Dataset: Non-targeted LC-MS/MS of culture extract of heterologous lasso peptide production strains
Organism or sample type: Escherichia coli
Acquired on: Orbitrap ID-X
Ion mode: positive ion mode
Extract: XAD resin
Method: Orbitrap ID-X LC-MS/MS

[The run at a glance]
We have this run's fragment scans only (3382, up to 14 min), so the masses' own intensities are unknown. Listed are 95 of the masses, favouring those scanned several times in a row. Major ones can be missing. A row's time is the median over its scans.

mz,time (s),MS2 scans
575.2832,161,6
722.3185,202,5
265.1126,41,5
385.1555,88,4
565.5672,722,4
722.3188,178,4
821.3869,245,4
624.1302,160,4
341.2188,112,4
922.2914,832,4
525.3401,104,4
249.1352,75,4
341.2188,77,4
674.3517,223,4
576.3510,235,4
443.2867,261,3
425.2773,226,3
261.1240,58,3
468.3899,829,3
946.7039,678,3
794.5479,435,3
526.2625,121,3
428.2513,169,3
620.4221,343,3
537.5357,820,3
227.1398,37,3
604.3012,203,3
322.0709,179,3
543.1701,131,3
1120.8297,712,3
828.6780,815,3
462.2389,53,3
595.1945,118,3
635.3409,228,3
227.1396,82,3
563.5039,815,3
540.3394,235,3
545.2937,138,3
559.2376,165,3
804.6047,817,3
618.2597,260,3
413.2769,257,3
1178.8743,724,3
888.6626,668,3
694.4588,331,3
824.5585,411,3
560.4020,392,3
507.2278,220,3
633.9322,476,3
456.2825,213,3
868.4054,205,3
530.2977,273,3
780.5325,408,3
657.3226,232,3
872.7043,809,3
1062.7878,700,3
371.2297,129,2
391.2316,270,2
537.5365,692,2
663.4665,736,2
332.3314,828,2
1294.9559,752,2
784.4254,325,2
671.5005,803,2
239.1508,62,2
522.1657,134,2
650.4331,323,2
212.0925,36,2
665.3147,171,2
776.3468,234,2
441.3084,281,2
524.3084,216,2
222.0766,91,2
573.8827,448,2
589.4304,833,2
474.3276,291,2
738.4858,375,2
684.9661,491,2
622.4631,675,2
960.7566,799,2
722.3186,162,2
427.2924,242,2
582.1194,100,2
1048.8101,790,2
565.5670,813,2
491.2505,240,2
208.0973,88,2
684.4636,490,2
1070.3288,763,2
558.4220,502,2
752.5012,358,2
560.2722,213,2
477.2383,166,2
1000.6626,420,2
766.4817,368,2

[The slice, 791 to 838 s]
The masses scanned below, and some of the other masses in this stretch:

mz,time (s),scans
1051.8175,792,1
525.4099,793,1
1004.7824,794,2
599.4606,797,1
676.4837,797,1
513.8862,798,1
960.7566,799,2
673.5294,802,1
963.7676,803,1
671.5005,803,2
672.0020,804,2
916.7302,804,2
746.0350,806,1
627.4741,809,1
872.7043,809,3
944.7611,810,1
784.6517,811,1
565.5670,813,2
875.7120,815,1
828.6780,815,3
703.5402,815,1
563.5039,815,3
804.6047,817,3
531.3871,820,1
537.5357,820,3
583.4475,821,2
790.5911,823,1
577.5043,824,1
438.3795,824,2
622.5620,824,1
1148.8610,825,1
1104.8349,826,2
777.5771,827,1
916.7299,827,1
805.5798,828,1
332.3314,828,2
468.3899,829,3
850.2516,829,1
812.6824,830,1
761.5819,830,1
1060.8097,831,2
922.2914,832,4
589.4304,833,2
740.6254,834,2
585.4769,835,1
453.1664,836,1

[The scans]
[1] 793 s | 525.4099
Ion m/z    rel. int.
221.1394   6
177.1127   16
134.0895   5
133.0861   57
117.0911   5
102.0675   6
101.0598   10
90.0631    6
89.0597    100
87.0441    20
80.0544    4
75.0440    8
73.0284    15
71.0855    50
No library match. Formula: undetermined. Small ions: 101.0598 C5H9O2+, 89.0597 C4H9O2+, 87.0441 C4H7O2+, 73.0284 C3H5O2+, 71.0855 C5H11+. Often a marker: 89.0597 (polyethylene glycol unit); isomers are possible.

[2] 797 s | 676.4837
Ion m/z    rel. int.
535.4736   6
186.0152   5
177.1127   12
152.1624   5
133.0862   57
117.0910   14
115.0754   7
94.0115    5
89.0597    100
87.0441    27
[M+NH4]+ of C32H66O13; best candidate, uncertain: CCCCCCCCOCCOCCOCCOCCOCCOCCOCCOCCOCCOCCOCCOCCO. Class: Organooxygen compounds.
Chance of each structure for C32H66O13 [M+NH4]+:
  CCCCCCCCOCCOCCOCCOCCOCCOCCOCCOCCOCCOCCOCCOCCO, p=0.69
  not listed, p=0.31

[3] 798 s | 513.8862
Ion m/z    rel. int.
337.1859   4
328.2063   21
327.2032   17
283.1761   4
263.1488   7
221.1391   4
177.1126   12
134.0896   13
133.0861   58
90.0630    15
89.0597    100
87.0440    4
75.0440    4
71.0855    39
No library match. Formula: undetermined. Small ions: 89.0597 C4H9O2+, 71.0855 C5H11+. Often a marker: 89.0597 (polyethylene glycol unit); isomers are possible.

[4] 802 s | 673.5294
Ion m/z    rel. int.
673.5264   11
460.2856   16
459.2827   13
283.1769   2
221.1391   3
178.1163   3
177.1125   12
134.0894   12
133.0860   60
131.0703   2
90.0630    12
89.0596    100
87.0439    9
C34H74NO11+; most likely C34H70O11 as [M+NH4]+. No structure assigned. Class: Organooxygen compounds. What was isolated is the M+1 isotope of that ion.

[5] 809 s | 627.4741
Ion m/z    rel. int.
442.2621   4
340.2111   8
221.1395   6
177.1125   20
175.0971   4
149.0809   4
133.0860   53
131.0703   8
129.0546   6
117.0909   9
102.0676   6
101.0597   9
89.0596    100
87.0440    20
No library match. Formula: undetermined. Small ions: 131.0703 C6H11O3+, 117.0909 C6H13O2+, 101.0597 C5H9O2+, 89.0596 C4H9O2+, 87.0440 C4H7O2+. Often a marker: 89.0596 (polyethylene glycol unit); isomers are possible.

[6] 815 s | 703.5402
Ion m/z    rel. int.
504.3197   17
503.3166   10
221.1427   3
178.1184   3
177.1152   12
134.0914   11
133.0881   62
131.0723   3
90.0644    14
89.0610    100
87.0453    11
Best ion formula, uncertain: C35H76NO12+. What was isolated is the M+1 isotope of that ion.

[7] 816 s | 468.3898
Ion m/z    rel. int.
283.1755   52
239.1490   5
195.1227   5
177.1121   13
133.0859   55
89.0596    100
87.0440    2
C24H54NO7+; most likely C24H50O7 as [M+NH4]+. No structure assigned. Class: Organooxygen compounds.
Chance of each structure for C24H50O7 [M+NH4]+:
  Hexaethylene glycol monododecyl ether, CCCCCCCCCCCCOCCOCCOCCOCCOCCOCCO, p=0.38
  CCCCCCCCCCC(C)OCCOCCOCCOCCOCCOCCO (in silico), p=0.05
  not listed, p=0.57

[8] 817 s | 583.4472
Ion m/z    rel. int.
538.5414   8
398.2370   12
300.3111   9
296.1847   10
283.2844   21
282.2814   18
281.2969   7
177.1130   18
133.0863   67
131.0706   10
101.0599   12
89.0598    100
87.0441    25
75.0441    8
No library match. Formula: undetermined. Small ions: 131.0706 C6H11O3+, 101.0599 C5H9O2+, 89.0598 C4H9O2+, 87.0441 C4H7O2+, 75.0441 C3H7O2+. Often a marker: 89.0598 (polyethylene glycol unit); isomers are possible.

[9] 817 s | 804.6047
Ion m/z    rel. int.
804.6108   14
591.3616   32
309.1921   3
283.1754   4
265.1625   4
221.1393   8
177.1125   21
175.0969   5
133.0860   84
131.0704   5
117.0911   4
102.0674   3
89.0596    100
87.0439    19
Best ion formula, uncertain: C40H86NO14+. Class: Organooxygen compounds.
Chance of each structure for C40H82O14 [M+NH4]+:
  CCCCCCCCCCCCCCOCCOCCOCCOCCOCCOCCOCCOCCOCCOCCOCCOCCOCCO, p=0.42
  not listed, p=0.58

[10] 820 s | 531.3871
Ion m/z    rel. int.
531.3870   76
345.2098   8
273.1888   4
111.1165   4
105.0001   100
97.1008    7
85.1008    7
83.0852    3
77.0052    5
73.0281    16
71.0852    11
Ion formula C27H56NaO8+; adduct and structure open. This ion alone may not settle the call.

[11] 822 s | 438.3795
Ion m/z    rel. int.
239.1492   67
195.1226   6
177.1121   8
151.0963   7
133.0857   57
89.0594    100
C23H52NO6+; most likely C23H48O6 as [M+NH4]+. No structure assigned. Class: Organooxygen compounds.
Chance of each structure for C23H48O6 [M+NH4]+:
  2-[2-[2-[2-(2-tridecoxyethoxy)ethoxy]ethoxy]ethoxy]ethanol, CCCCCCCCCCCCCOCCOCCOCCOCCOCCO, p=0.20
  CCCCCCCCCCCC(C)OCCOCCOCCOCCOCCO (in silico), p=0.11
  not listed, p=0.69

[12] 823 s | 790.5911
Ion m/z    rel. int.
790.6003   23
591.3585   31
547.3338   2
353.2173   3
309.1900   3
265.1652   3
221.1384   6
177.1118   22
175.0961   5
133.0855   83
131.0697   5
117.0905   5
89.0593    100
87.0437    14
C39H84NO14+; most likely C39H80O14 as [M+NH4]+. No structure assigned. Class: Organooxygen compounds.

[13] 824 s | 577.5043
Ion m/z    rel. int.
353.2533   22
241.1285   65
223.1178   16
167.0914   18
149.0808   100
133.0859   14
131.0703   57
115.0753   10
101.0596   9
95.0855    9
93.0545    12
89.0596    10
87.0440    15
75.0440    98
C33H69O7+; most likely C33H68O7 as [M+H]+. No structure assigned.

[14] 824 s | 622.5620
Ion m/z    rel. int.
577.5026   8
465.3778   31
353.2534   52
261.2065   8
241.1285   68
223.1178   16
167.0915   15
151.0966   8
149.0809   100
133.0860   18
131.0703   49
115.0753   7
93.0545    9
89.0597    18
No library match. Formula: undetermined. Small ions: 167.0915 C6H15O5+, 149.0809 C6H13O4+, 131.0703 C6H11O3+, 93.0545 C3H9O3+, 89.0597 C4H9O2+. Often a marker: 89.0597 (polyethylene glycol unit); isomers are possible.

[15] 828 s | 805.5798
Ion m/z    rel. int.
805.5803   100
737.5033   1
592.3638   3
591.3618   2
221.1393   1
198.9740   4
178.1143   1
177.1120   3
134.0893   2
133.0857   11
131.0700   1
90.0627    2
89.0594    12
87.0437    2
Best ion formula, uncertain: C42H86KO11+. This ion alone may not settle the call.

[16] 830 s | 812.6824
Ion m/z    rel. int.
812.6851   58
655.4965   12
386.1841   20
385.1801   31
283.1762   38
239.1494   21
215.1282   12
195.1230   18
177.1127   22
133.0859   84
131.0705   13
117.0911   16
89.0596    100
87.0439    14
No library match. Formula: undetermined. Small ions: 131.0705 C6H11O3+, 117.0911 C6H13O2+, 89.0596 C4H9O2+, 87.0439 C4H7O2+. Often a marker: 89.0596 (polyethylene glycol unit); isomers are possible.

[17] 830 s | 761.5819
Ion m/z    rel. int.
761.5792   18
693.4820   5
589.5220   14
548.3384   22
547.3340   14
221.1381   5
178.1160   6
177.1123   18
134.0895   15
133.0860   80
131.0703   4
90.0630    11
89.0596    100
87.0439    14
C38H82NO13+; most likely C38H78O13 as [M+NH4]+. No structure assigned. Class: Organooxygen compounds. What was isolated is the M+1 isotope of that ion.

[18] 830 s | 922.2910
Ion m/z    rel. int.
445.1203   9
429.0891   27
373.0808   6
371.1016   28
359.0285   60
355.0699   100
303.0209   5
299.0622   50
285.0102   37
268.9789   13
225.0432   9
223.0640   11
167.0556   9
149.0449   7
Likely siloxane background ion.

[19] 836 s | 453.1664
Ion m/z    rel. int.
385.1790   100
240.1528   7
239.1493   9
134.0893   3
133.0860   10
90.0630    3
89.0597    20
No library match. Ranked ion formulas (unconfirmed): C22H30O8P+ 0.11; C19H30N2NaO7S+ 0.09. Small ions: 89.0597 C4H9O2+. Often a marker: 89.0597 (polyethylene glycol unit); isomers are possible.

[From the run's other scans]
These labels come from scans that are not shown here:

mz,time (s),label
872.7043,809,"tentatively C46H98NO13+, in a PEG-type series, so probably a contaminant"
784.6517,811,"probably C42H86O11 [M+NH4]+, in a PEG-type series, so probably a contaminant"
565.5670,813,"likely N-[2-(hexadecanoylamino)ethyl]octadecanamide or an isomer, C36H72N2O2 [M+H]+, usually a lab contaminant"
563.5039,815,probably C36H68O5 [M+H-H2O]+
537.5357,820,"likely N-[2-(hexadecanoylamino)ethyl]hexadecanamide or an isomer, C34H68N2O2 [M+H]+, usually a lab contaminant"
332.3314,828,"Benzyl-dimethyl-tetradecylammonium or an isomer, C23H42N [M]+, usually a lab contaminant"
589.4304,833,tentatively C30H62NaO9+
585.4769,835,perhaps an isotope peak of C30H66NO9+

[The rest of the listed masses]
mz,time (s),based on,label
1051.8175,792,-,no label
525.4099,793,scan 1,no label
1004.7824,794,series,"likely an ethoxylated polymer, one of a series 44.026 Da apart in neutral mass"
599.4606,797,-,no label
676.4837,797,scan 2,"tentatively CCCCCCCCOCCOCCOCCOCCOCCOCCOCCOCCOCCOCCOCCOCCO, C32H66O13 [M+NH4]+, usually a lab contaminant"
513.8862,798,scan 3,no label
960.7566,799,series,"likely an ethoxylated polymer, one of a series 44.026 Da apart in neutral mass"
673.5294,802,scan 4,perhaps an isotope peak of C34H74NO11+
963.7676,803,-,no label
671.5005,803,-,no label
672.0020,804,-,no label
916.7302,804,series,"likely an ethoxylated polymer, one of a series 44.026 Da apart in neutral mass"
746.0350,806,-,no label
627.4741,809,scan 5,no label
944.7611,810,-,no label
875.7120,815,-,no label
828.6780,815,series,"likely an ethoxylated polymer, one of a series 44.026 Da apart in neutral mass"
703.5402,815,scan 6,perhaps an isotope peak of C35H76NO12+
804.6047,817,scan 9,tentatively C40H86NO14+
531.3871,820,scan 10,probably C27H56NaO8+
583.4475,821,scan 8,no label
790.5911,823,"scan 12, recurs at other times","probably C39H80O14 [M+NH4]+ (perhaps background, or a peak's tail)"
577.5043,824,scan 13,probably C33H68O7 [M+H]+
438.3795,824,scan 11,probably C23H48O6 [M+NH4]+
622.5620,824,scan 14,no label
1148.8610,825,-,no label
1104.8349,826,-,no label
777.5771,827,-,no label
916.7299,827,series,"likely an ethoxylated polymer, one of a series 44.026 Da apart in neutral mass"
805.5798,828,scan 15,tentatively C42H86KO11+
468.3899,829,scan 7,probably C24H50O7 [M+NH4]+
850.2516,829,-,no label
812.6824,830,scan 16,no label
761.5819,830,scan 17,perhaps an isotope peak of C38H82NO13+
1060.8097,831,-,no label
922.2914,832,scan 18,probably a siloxane background ion
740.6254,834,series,"likely an ethoxylated polymer, one of a series 44.026 Da apart in neutral mass"
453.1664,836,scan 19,no label